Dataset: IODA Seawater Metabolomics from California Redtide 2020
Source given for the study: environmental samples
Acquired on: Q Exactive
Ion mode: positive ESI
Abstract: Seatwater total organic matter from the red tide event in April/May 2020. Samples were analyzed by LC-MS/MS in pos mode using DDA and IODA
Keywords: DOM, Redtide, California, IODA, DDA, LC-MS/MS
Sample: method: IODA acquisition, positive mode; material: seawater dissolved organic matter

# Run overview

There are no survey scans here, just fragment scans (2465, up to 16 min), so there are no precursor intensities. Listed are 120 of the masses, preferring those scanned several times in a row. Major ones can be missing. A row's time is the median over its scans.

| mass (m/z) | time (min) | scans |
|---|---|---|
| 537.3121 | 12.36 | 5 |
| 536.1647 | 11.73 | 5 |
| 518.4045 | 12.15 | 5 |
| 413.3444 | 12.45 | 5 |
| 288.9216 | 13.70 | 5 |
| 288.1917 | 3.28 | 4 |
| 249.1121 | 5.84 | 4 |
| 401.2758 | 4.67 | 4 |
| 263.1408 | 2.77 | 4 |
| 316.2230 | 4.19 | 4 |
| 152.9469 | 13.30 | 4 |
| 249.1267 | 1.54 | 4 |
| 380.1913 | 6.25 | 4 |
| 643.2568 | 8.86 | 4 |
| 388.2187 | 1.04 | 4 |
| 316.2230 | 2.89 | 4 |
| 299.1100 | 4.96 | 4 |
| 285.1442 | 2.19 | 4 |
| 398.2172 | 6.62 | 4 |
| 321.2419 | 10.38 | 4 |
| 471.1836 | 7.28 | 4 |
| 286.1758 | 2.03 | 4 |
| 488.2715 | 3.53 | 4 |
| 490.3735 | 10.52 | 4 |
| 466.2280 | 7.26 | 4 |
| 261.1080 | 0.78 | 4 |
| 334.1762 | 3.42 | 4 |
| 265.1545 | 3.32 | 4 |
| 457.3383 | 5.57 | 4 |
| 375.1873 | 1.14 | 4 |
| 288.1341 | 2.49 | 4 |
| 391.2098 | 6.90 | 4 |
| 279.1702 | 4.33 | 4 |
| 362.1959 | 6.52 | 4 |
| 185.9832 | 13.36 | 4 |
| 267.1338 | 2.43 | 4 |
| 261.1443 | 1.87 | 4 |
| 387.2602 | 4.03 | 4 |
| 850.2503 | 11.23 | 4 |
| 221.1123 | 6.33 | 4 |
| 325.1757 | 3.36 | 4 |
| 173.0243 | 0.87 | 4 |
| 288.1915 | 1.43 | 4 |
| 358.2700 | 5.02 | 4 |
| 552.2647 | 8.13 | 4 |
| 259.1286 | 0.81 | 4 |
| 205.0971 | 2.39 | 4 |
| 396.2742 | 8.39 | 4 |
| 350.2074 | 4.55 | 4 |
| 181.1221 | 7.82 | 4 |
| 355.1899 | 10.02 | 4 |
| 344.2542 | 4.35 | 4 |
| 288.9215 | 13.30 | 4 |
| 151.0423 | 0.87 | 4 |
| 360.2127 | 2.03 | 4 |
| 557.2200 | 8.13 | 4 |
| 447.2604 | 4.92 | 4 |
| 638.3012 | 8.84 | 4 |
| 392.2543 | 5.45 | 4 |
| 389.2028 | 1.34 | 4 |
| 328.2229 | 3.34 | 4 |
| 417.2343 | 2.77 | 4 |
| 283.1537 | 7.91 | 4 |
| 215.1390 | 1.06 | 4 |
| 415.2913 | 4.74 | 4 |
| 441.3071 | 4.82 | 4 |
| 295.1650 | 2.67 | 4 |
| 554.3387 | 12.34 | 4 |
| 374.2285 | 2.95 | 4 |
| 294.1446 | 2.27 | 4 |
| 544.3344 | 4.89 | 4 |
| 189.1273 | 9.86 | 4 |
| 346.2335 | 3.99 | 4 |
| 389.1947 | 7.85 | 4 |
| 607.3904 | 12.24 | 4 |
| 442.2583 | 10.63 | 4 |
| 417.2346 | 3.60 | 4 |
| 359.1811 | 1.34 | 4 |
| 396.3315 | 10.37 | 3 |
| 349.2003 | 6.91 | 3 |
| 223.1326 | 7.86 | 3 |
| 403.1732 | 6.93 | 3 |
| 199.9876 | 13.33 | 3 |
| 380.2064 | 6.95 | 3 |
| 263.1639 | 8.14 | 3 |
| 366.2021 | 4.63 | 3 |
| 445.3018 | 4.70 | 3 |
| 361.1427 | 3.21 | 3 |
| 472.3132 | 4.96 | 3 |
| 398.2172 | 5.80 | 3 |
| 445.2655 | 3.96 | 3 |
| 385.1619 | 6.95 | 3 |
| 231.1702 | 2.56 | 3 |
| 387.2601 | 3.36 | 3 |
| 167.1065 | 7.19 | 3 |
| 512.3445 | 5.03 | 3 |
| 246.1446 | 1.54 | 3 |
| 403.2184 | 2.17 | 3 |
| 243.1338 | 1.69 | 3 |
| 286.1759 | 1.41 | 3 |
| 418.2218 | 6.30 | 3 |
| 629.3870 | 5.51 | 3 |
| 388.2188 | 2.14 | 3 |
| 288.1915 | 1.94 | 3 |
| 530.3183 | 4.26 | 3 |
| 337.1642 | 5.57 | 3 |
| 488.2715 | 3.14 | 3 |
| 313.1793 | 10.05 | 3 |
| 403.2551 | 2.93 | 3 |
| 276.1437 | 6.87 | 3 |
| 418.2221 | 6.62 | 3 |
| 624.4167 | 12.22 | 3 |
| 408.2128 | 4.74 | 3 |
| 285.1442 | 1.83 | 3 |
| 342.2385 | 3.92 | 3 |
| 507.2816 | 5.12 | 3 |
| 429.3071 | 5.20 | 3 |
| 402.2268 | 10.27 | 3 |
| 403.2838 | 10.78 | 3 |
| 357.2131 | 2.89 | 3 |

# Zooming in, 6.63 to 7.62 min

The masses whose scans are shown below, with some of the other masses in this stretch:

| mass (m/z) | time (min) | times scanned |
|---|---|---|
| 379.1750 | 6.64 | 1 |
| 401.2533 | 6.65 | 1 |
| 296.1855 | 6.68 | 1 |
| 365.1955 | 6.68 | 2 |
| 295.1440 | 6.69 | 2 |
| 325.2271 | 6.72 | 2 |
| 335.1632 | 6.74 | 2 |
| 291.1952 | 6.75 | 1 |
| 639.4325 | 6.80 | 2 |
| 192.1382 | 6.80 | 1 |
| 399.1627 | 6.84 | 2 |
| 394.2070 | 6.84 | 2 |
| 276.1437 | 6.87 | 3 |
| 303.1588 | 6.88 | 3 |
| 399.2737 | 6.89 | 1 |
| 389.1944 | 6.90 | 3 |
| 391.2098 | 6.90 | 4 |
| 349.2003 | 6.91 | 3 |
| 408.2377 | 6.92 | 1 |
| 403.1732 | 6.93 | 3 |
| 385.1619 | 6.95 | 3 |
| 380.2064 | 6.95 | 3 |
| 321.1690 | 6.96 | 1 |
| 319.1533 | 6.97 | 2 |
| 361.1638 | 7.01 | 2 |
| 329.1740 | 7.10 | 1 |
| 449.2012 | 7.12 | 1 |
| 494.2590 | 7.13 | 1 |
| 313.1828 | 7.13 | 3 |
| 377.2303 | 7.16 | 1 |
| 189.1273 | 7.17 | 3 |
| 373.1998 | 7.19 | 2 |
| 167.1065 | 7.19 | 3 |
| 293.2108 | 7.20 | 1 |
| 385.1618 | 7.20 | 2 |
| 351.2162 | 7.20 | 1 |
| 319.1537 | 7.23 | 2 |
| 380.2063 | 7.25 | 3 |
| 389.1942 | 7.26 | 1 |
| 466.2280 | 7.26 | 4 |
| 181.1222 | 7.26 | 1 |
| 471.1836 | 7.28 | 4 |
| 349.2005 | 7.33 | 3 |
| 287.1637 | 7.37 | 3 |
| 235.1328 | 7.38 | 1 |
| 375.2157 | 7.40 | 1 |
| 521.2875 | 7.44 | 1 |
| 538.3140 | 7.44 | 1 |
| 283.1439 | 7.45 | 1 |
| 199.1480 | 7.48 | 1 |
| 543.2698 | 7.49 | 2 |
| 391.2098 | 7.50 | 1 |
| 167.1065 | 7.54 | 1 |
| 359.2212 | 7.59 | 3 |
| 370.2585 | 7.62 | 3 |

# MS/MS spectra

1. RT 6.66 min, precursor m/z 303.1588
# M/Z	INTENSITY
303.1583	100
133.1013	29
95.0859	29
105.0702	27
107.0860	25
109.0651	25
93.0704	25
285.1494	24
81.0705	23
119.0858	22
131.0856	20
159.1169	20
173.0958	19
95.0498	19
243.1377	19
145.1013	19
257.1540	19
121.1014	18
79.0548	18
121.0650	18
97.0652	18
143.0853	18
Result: Composition C18H23O4+; not identified further. Confidence 1.00.
Fragment ions:
- 303.1583: precursor
- 285.1494: C18H21O3+ loss of H2O
- 257.1540: C17H21O2+ loss of CH2O2
- 243.1377: C16H19O2+ loss of C2H4O2
- 173.0958: C12H13O+ loss of C6H10O3
- 159.1169: C12H15+ loss of C6H8O4
- 143.0853: C11H11+ loss of C7H12O4
- 121.0650: C8H9O+ loss of C10H14O3
- 119.0858: C9H11+ loss of C9H12O4
- 109.0651: C7H9O+ loss of C11H14O3
- 107.0860: C8H11+ loss of C10H12O4
- 105.0702: C8H9+ loss of C10H14O4
- 97.0652: C6H9O+
- 95.0859: C7H11+
- 95.0498: C6H7O+
- 93.0704: C7H9+
- 81.0705: C6H9+
- 79.0548: C6H7+

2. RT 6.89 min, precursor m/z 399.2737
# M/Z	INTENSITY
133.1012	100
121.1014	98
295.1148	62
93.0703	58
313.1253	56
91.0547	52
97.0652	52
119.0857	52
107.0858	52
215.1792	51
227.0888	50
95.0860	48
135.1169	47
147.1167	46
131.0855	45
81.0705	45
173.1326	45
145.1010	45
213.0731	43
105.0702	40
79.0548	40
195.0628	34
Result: Likely formula C22H38O6 ([M+H]+, ion C22H39O6+). Confidence 0.77.
Fragment ions:
- 215.1792: C16H23+
- 173.1326: C13H17+
- 147.1167: C11H15+
- 135.1169: C10H15+
- 119.0857: C9H11+
- 107.0858: C8H11+
- 105.0702: C8H9+
- 97.0652: C6H9O+
- 95.0860: C7H11+
- 93.0703: C7H9+
- 91.0547: C7H7+
- 81.0705: C6H9+
- 79.0548: C6H7+

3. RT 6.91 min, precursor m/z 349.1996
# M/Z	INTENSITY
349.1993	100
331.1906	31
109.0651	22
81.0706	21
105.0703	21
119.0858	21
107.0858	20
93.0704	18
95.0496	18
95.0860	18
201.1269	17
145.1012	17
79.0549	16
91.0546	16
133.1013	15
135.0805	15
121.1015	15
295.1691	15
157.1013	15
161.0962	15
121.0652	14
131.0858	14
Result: Likely formula C20H28O5 ([M+H]+, ion C20H29O5+). Confidence 0.85.
Fragment ions:
- 349.1993: precursor
- 331.1906: C20H27O4+ loss of H2O
- 295.1691: C20H23O2+ loss of 3 H2O
- 201.1269: C14H17O+ loss of C6H12O4
- 161.0962: C11H13O+ loss of C9H16O4
- 157.1013: C12H13+ loss of C8H16O5
- 135.0805: C9H11O+
- 121.0652: C8H9O+
- 119.0858: C9H11+
- 109.0651: C7H9O+
- 107.0858: C8H11+
- 105.0703: C8H9+
- 95.0860: C7H11+
- 95.0496: C6H7O+
- 93.0704: C7H9+
- 91.0546: C7H7+
- 81.0706: C6H9+
- 79.0549: C6H7+

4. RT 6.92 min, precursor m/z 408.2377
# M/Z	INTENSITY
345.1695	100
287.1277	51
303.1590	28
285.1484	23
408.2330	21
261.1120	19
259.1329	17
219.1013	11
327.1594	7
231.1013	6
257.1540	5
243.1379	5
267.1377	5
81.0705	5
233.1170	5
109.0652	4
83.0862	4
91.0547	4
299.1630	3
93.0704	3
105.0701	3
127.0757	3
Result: Tentative composition C22H34NO6+. Another ion of the same compound would help confirm this. Confidence 0.53.
Fragment ions:
- 345.1695: C20H25O5+
- 327.1594: C20H23O4+
- 303.1590: C18H23O4+ loss of C4H11NO2
- 261.1120: C15H17O4+ loss of C7H17NO2
- 259.1329: C16H19O3+ loss of C6H15NO3
- 257.1540: C17H21O2+ loss of C5H13NO4
- 243.1379: C16H19O2+ loss of C6H15NO4
- 233.1170: C14H17O3+ loss of C8H17NO3
- 231.1013: C14H15O3+ loss of C8H19NO3
- 219.1013: C13H15O3+ loss of C9H19NO3
- 81.0705: C6H9+

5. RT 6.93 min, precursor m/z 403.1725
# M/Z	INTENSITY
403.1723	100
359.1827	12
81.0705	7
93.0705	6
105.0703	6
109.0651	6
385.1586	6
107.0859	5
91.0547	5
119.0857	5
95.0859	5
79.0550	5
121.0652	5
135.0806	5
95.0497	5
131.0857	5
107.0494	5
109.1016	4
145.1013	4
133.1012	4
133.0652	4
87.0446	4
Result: Tentative composition C20H28NaO7+. Confidence 0.60.
Fragment ions:
- 403.1723: precursor
- 359.1827: C19H28NaO5+ loss of CO2
- 135.0806: C9H11O+
- 133.0652: C9H9O+
- 121.0652: C8H9O+
- 119.0857: C9H11+
- 109.1016: C8H13+
- 109.0651: C7H9O+
- 107.0859: C8H11+
- 107.0494: C7H7O+
- 105.0703: C8H9+
- 95.0859: C7H11+
- 95.0497: C6H7O+
- 93.0705: C7H9+
- 91.0547: C7H7+
- 87.0446: C4H7O2+
- 81.0705: C6H9+
- 79.0550: C6H7+

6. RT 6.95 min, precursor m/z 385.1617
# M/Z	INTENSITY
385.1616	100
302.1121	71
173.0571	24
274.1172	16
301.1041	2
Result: Tentative composition C20H26NaO6+. Confidence 0.73.
Fragment ions:
- 385.1616: precursor
- 302.1121: C15H19NaO5+•
- 274.1172: C14H19NaO4+•
- 173.0571: C9H10NaO2+

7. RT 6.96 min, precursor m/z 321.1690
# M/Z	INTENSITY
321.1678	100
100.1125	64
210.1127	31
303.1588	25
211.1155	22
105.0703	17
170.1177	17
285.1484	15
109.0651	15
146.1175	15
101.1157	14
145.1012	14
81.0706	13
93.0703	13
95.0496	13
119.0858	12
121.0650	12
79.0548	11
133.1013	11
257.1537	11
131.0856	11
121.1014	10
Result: Precursor loses H2O to 303.1588, 2 H2O to 285.1484, CH2O2 + H2O to 257.1537. Fragments with one fitting formula: 170.1177 C9H16NO2+, 146.1175 C7H16NO2+, 121.0650 C8H9O+, 119.0858 C9H11+, 109.0651 C7H9O+, 105.0703 C8H9+, 100.1125 C6H14N+, 95.0496 C6H7O+, 93.0703 C7H9+, 79.0548 C6H7+. No confident formula. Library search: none.

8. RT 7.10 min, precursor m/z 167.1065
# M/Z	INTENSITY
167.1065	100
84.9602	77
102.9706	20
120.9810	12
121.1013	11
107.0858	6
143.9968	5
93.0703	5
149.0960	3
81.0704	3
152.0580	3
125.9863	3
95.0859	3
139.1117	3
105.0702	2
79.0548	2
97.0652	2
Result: Likely formula C10H14O2 ([M+H]+, ion C10H15O2+).

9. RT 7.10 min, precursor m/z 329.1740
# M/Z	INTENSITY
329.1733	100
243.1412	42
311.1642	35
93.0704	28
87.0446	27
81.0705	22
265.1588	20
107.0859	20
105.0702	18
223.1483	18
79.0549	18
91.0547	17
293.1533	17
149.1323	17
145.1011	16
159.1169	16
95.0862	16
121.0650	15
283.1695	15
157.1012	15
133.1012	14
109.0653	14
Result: Likely formula C20H24O4 ([M+H]+, ion C20H25O4+). Confidence 0.78.
Candidates for C20H24O4 [M+H]+, with the chance of each:
- Crocetin, CC(C=CC=C(C)C(=O)O)=CC=CC=C(C)C=CC=C(C)C(=O)O (0.16)
- not listed (0.84)
Fragment ions:
- 329.1733: precursor
- 311.1642: C20H23O3+ loss of H2O
- 293.1533: C20H21O2+ loss of 2 H2O
- 283.1695: C19H23O2+ loss of CH2O2
- 265.1588: C19H21O+ loss of CH2O2 + H2O
- 223.1483: C17H19+ loss of C3H6O4
- 159.1169: C12H15+ loss of C8H10O4
- 157.1012: C12H13+ loss of C8H12O4
- 149.1323: C11H17+ loss of C9H8O4
- 121.0650: C8H9O+
- 109.0653: C7H9O+
- 107.0859: C8H11+
- 105.0702: C8H9+
- 95.0862: C7H11+
- 93.0704: C7H9+
- 91.0547: C7H7+
- 87.0446: C4H7O2+
- 81.0705: C6H9+
- 79.0549: C6H7+

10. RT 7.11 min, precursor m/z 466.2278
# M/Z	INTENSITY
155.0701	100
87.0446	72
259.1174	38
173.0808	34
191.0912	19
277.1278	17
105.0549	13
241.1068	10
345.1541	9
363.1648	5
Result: [M+NH4]+ of C20H32O11, probably CC(O)CC(=O)OC(C)CC(=O)OC(C)CC(=O)OC(C)CC(=O)OC(C)CC(=O)O. Confidence 0.74.
Candidates for C20H32O11 [M+NH4]+, with the chance of each:
- CC(O)CC(=O)OC(C)CC(=O)OC(C)CC(=O)OC(C)CC(=O)OC(C)CC(=O)O (0.74)
- not listed (0.26)
Fragment ions:
- 363.1648: C16H27O9+ loss of C4H9NO2
- 345.1541: C16H25O8+ loss of C4H11NO3
- 277.1278: C12H21O7+ loss of C8H15NO4
- 259.1174: C12H19O6+
- 241.1068: C12H17O5+
- 191.0912: C8H15O5+
- 173.0808: C8H13O4+
- 155.0701: C8H11O3+
- 105.0549: C4H9O3+
- 87.0446: C4H7O2+

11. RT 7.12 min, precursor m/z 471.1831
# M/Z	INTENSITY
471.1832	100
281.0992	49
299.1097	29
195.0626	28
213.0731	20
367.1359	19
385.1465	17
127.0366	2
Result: Comes out with scan 10, and together they fit one molecule, C20H32O11, as [M+NH4]+ there and [M+Na]+ here. [M+Na]+ of C20H32O11, probably CC(O)CC(=O)OC(C)CC(=O)OC(C)CC(=O)OC(C)CC(=O)OC(C)CC(=O)O. Confidence 0.78. Likely class: Carboxylic acids and derivatives.
Candidates for C20H32O11 [M+Na]+, with the chance of each:
- CC(O)CC(=O)OC(C)CC(=O)OC(C)CC(=O)OC(C)CC(=O)OC(C)CC(=O)O (0.78)
- not listed (0.22)
Fragment ions:
- 471.1832: precursor
- 385.1465: C16H26NaO9+ loss of C4H6O2
- 367.1359: C16H24NaO8+ loss of C4H8O3
- 299.1097: C12H20NaO7+ loss of C8H12O4
- 281.0992: C12H18NaO6+ loss of C8H14O5
- 213.0731: C8H14NaO5+
- 195.0626: C8H12NaO4+

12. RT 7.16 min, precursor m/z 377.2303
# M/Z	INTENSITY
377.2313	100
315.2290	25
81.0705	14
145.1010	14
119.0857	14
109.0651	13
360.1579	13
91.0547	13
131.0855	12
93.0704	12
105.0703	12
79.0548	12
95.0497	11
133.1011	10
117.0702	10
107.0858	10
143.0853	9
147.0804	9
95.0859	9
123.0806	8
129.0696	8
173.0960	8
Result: Fragments with one fitting formula: 143.0853 C11H11+, 129.0696 C10H9+, 123.0806 C8H11O+, 119.0857 C9H11+, 117.0702 C9H9+, 109.0651 C7H9O+, 107.0858 C8H11+, 105.0703 C8H9+, 95.0859 C7H11+, 95.0497 C6H7O+, 93.0704 C7H9+, 91.0547 C7H7+, 81.0705 C6H9+, 79.0548 C6H7+. Often a marker: 91.0547 (benzyl or tropylium); isomers are possible. No confident formula. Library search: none.

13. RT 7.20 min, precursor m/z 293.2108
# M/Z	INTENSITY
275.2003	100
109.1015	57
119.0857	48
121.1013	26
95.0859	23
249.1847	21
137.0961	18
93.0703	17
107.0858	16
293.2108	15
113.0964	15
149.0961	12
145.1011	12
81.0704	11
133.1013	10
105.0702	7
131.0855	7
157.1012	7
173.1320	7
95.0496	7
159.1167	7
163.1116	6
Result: Composition C18H29O3+; not identified further. Confidence 1.00.
Fragment ions:
- 293.2108: precursor
- 275.2003: C18H27O2+ loss of H2O
- 249.1847: C16H25O2+ loss of C2H4O
- 173.1320: C13H17+ loss of C5H12O3
- 163.1116: C11H15O+ loss of C7H14O2
- 159.1167: C12H15+ loss of C6H14O3
- 157.1012: C12H13+
- 149.0961: C10H13O+ loss of C8H16O2
- 137.0961: C9H13O+ loss of C9H16O2
- 119.0857: C9H11+ loss of C9H18O3
- 113.0964: C7H13O+ loss of C11H16O2
- 109.1015: C8H13+ loss of C10H16O3
- 107.0858: C8H11+ loss of C10H18O3
- 105.0702: C8H9+ loss of C10H20O3
- 95.0859: C7H11+ loss of C11H18O3
- 95.0496: C6H7O+ loss of C12H22O2
- 93.0703: C7H9+
- 81.0704: C6H9+

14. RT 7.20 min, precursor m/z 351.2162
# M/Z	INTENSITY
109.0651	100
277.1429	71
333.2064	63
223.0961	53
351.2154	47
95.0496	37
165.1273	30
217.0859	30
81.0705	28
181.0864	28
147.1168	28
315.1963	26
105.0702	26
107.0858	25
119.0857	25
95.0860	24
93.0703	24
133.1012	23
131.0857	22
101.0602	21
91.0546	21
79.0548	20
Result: Likely formula C20H30O5 ([M+H]+, ion C20H31O5+). Confidence 0.82.
Fragment ions:
- 351.2154: precursor
- 333.2064: C20H29O4+ loss of H2O
- 315.1963: C20H27O3+ loss of 2 H2O
- 277.1429: C16H21O4+ loss of C4H10O
- 223.0961: C12H15O4+ loss of C8H16O
- 181.0864: C10H13O3+ loss of C10H18O2
- 165.1273: C11H17O+ loss of C9H14O4
- 147.1168: C11H15+
- 119.0857: C9H11+
- 109.0651: C7H9O+
- 107.0858: C8H11+
- 105.0702: C8H9+
- 101.0602: C5H9O2+
- 95.0860: C7H11+
- 95.0496: C6H7O+
- 93.0703: C7H9+
- 91.0546: C7H7+
- 81.0705: C6H9+
- 79.0548: C6H7+

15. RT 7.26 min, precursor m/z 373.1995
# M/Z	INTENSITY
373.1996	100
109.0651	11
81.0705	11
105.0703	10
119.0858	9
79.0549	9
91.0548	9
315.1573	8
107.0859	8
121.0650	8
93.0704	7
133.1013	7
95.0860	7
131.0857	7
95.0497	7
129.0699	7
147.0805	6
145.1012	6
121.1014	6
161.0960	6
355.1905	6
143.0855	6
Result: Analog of Canrenoic acid (CC12CCC(=O)C=C1C=CC1C2CCC2(C)C1CCC2(O)CCC(=O)O); mass difference +13.9793, +O -H2. (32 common, 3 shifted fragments) Ion C22H29O5+, neutral C22H28O5. Treat the relationship as a lead only.
Fragment ions:
- 373.1996: precursor
- 161.0960: C11H13O+
- 147.0805: C10H11O+
- 143.0855: C11H11+
- 129.0699: C10H9+
- 121.0650: C8H9O+
- 119.0858: C9H11+
- 109.0651: C7H9O+
- 107.0859: C8H11+
- 105.0703: C8H9+
- 95.0860: C7H11+
- 95.0497: C6H7O+
- 93.0704: C7H9+
- 91.0548: C7H7+
- 81.0705: C6H9+
- 79.0549: C6H7+

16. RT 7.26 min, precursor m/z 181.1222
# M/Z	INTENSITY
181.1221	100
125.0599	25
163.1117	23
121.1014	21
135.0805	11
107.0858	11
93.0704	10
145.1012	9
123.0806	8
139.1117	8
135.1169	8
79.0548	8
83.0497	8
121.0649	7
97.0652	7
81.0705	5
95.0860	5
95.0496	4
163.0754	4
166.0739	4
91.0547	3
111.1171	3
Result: Composition C11H17O2+; not identified further. Confidence 1.00.
Fragment ions:
- 181.1221: precursor
- 163.1117: C11H15O+ loss of H2O
- 139.1117: C9H15O+ loss of C2H2O
- 135.1169: C10H15+ loss of CH2O2
- 135.0805: C9H11O+ loss of C2H6O
- 125.0599: C7H9O2+ loss of C4H8
- 123.0806: C8H11O+ loss of C3H6O
- 121.0649: C8H9O+ loss of C3H8O
- 111.1171: C8H15+ loss of C3H2O2
- 107.0858: C8H11+ loss of C3H6O2
- 97.0652: C6H9O+ loss of C5H8O
- 95.0860: C7H11+ loss of C4H6O2
- 95.0496: C6H7O+ loss of C5H10O
- 93.0704: C7H9+ loss of C4H8O2
- 91.0547: C7H7+ loss of C4H10O2
- 83.0497: C5H7O+ loss of C6H10O
- 81.0705: C6H9+ loss of C5H8O2
- 79.0548: C6H7+ loss of C5H10O2

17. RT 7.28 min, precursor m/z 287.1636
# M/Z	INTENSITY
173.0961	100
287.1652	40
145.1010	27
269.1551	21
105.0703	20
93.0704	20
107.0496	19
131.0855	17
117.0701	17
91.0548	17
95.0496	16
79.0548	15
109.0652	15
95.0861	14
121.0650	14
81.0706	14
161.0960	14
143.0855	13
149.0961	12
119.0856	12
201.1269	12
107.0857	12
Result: Composition C18H23O3+; not identified further. Confidence 1.00.
Fragment ions:
- 287.1652: precursor
- 201.1269: C14H17O+ loss of C4H6O2
- 173.0961: C12H13O+ loss of C6H10O2
- 161.0960: C11H13O+ loss of C7H10O2
- 149.0961: C10H13O+ loss of C8H10O2
- 143.0855: C11H11+ loss of C7H12O3
- 121.0650: C8H9O+ loss of C10H14O2
- 119.0856: C9H11+ loss of C9H12O3
- 117.0701: C9H9+ loss of C9H14O3
- 109.0652: C7H9O+ loss of C11H14O2
- 107.0857: C8H11+ loss of C10H12O3
- 107.0496: C7H7O+ loss of C11H16O2
- 105.0703: C8H9+ loss of C10H14O3
- 95.0861: C7H11+ loss of C11H12O3
- 95.0496: C6H7O+ loss of C12H16O2
- 93.0704: C7H9+ loss of C11H14O3
- 91.0548: C7H7+ loss of C11H16O3
- 81.0706: C6H9+
- 79.0548: C6H7+

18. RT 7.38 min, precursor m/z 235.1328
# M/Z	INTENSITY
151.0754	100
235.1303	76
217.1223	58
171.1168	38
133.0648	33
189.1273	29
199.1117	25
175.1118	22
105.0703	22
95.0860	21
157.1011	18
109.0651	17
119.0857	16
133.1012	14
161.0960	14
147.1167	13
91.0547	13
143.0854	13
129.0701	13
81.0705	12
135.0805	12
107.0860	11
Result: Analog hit: parthenolide | C=C1C(=O)OC2C1CCC(C)=CCCC1(C)OC21 | [M+H]+ | delta -14.0157 | -CH2. (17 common, 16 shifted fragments) Ion C14H19O3+, neutral C14H18O3. The link is tentative.
Fragment ions:
- 235.1303: precursor
- 217.1223: C14H17O2+ loss of H2O
- 199.1117: C14H15O+ loss of 2 H2O
- 189.1273: C13H17O+ loss of CH2O2
- 175.1118: C12H15O+ loss of C2H4O2
- 171.1168: C13H15+ loss of CH2O2 + H2O
- 161.0960: C11H13O+ loss of C3H6O2
- 157.1011: C12H13+ loss of C2H6O3
- 151.0754: C9H11O2+ loss of C5H8O
- 147.1167: C11H15+ loss of C3H4O3
- 143.0854: C11H11+ loss of C3H8O3
- 133.0648: C9H9O+ loss of C5H10O2
- 129.0701: C10H9+ loss of C4H10O3
- 119.0857: C9H11+ loss of C5H8O3
- 109.0651: C7H9O+ loss of C7H10O2
- 107.0860: C8H11+ loss of C6H8O3
- 105.0703: C8H9+ loss of C6H10O3
- 95.0860: C7H11+ loss of C7H8O3
- 91.0547: C7H7+ loss of C7H12O3
- 81.0705: C6H9+ loss of C8H10O3

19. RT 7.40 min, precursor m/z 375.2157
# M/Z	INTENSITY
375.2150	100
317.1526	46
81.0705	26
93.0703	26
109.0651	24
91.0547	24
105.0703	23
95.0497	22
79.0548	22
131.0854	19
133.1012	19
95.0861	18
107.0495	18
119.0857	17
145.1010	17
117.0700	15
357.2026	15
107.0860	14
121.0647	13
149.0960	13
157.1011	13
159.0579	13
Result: Likely formula C22H30O5 ([M+H]+, ion C22H31O5+). Confidence 0.80.
Fragment ions:
- 375.2150: precursor
- 157.1011: C12H13+
- 149.0960: C10H13O+
- 121.0647: C8H9O+
- 119.0857: C9H11+
- 117.0700: C9H9+
- 109.0651: C7H9O+
- 107.0860: C8H11+
- 107.0495: C7H7O+
- 105.0703: C8H9+
- 95.0861: C7H11+
- 95.0497: C6H7O+
- 93.0703: C7H9+
- 91.0547: C7H7+
- 81.0705: C6H9+
- 79.0548: C6H7+

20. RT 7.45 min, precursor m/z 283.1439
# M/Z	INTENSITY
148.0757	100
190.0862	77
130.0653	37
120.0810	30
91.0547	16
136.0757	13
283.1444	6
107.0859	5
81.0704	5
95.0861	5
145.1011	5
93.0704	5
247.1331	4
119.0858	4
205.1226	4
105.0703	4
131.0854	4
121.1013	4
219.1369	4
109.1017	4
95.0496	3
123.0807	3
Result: Likely formula C17H18N2O2 ([M+H]+, ion C17H19N2O2+). Confidence 0.97.
Candidates for C17H18N2O2 [M+H]+, with the chance of each:
- N-phenyl-3-[(2-phenylacetyl)amino]propanamide, O=C(Cc1ccccc1)NCCC(=O)Nc1ccccc1 (0.06)
- Nc1ccccc1C(=O)CCNC(=O)Cc1ccccc1 (in silico) (0.04)
- not listed (0.90)
Fragment ions:
- 283.1444: precursor
- 205.1226: C13H17O2+ loss of C4H2N2
- 190.0862: C11H12NO2+ loss of C6H7N
- 148.0757: C9H10NO+ loss of C8H9NO
- 136.0757: C8H10NO+ loss of C9H9NO
- 130.0653: C9H8N+ loss of C8H11NO2
- 120.0810: C8H10N+ loss of C9H9NO2
- 119.0858: C9H11+ loss of C8H8N2O2
- 107.0859: C8H11+ loss of C9H8N2O2
- 105.0703: C8H9+ loss of C9H10N2O2
- 95.0861: C7H11+ loss of C10H8N2O2
- 93.0704: C7H9+ loss of C10H10N2O2
- 91.0547: C7H7+ loss of C10H12N2O2
- 81.0704: C6H9+

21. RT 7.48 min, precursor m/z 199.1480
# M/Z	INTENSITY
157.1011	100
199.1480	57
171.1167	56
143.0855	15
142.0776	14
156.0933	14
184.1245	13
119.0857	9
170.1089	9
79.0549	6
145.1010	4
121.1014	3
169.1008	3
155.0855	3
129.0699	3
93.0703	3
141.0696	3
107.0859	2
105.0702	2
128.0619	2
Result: Composition C15H19+; not identified further. Confidence 1.00.
Fragment ions:
- 199.1480: precursor
- 184.1245: C14H16+•
- 171.1167: C13H15+ loss of C2H4
- 157.1011: C12H13+ loss of C3H6
- 156.0933: C12H12+•
- 143.0855: C11H11+ loss of C4H8
- 142.0776: C11H10+•
- 119.0857: C9H11+ loss of C6H8
- 79.0549: C6H7+ loss of C9H12

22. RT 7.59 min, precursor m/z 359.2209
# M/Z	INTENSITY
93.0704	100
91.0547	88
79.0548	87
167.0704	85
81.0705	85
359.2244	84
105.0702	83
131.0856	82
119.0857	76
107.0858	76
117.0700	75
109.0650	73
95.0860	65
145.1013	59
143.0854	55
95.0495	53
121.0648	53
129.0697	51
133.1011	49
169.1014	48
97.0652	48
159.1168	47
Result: Tentative composition C20H32NaO4+. Confidence 0.74.
Fragment ions:
- 169.1014: C13H13+
- 167.0704: C9H11O3+ loss of C11H21NaO
- 159.1168: C12H15+
- 143.0854: C11H11+
- 129.0697: C10H9+
- 121.0648: C8H9O+
- 119.0857: C9H11+
- 117.0700: C9H9+
- 109.0650: C7H9O+
- 107.0858: C8H11+
- 105.0702: C8H9+
- 97.0652: C6H9O+
- 95.0860: C7H11+
- 95.0495: C6H7O+
- 93.0704: C7H9+
- 91.0547: C7H7+
- 81.0705: C6H9+
- 79.0548: C6H7+

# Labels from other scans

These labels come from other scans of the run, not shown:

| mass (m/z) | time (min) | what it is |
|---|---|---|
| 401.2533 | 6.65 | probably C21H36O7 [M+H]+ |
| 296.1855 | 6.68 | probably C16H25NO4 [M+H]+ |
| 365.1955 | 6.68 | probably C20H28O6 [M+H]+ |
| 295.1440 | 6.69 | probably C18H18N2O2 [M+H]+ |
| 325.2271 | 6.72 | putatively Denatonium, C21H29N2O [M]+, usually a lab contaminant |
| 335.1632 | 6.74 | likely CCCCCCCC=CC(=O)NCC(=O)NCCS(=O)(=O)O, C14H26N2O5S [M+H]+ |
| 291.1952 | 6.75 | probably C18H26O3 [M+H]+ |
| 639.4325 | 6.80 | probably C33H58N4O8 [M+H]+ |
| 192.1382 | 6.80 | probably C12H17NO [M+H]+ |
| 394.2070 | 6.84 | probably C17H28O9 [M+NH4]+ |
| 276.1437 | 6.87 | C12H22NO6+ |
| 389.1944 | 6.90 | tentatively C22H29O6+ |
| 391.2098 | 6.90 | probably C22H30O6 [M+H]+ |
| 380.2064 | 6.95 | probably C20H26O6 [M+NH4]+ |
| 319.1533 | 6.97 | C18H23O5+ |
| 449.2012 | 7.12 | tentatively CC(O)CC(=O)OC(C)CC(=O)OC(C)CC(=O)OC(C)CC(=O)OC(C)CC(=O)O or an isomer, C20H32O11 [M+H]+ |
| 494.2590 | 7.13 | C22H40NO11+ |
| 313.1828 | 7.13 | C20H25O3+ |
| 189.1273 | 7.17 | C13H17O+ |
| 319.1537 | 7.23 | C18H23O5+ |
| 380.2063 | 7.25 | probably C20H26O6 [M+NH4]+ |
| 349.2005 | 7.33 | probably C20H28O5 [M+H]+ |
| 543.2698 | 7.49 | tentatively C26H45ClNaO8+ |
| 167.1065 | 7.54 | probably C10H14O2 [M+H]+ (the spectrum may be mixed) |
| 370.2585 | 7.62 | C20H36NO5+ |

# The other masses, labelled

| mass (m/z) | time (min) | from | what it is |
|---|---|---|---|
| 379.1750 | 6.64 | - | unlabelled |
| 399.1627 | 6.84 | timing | probably [M+Na]+ of the molecule that gives 394.2070 (C17H28O9) |
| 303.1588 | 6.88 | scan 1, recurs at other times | C18H23O4+ (perhaps background, or a peak's tail) |
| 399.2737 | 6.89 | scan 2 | probably C22H38O6 [M+H]+ |
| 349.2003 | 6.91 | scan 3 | probably C20H28O5 [M+H]+ |
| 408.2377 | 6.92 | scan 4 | tentatively C22H34NO6+ |
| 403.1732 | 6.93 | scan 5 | tentatively C20H28NaO7+ |
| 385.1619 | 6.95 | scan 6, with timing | probably [M+Na]+ of the molecule that gives 380.2064 (C20H26O6) |
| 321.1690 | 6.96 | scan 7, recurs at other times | unlabelled (perhaps background, or a peak's tail) |
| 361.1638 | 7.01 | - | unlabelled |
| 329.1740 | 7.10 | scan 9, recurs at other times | probably C20H24O4 [M+H]+ (perhaps background, or a peak's tail) |
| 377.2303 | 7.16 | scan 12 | unlabelled |
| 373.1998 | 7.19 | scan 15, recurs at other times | C22H29O5+ (perhaps background, or a peak's tail) |
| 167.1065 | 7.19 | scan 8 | probably C10H14O2 [M+H]+ |
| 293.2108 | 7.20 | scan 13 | C18H29O3+ |
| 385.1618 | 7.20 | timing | probably [M+Na]+ of the molecule that gives 380.2063 (C20H26O6) |
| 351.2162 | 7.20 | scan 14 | probably C20H30O5 [M+H]+ |
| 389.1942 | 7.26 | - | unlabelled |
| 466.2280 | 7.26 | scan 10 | likely CC(O)CC(=O)OC(C)CC(=O)OC(C)CC(=O)OC(C)CC(=O)OC(C)CC(=O)O, C20H32O11 [M+NH4]+ |
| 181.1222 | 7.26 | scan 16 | C11H17O2+ |
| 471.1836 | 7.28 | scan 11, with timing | probably [M+Na]+ of the molecule that gives 466.2280 (C20H32O11) |
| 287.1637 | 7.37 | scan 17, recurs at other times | C18H23O3+ (perhaps background, or a peak's tail) |
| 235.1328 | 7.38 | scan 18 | probably C14H18O3 [M+H]+ |
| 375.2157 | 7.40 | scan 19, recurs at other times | probably C22H30O5 [M+H]+ (perhaps background, or a peak's tail) |
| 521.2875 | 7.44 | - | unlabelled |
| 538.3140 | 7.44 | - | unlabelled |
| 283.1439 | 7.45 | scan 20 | probably C17H18N2O2 [M+H]+ |
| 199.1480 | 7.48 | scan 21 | C15H19+ |
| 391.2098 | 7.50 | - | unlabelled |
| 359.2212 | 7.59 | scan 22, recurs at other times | tentatively C20H32NaO4+ (perhaps background, or a peak's tail) |

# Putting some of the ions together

- At 6.84 min, 2 masses probably come from one molecule, C17H28O9: 394.2070 [M+NH4]+ and 399.1627 [M+Na]+.
- At 6.95 min, 2 masses probably come from one molecule, C20H26O6: 380.2064 [M+NH4]+ and 385.1619 [M+Na]+.
- At 7.25 min, 2 masses probably come from one molecule, C20H26O6: 380.2063 [M+NH4]+ and 385.1618 [M+Na]+.
- At 7.26 min, 2 masses probably come from one molecule, likely CC(O)CC(=O)OC(C)CC(=O)OC(C)CC(=O)OC(C)CC(=O)OC(C)CC(=O)O (C20H32O11): 466.2280 [M+NH4]+ and 471.1836 [M+Na]+.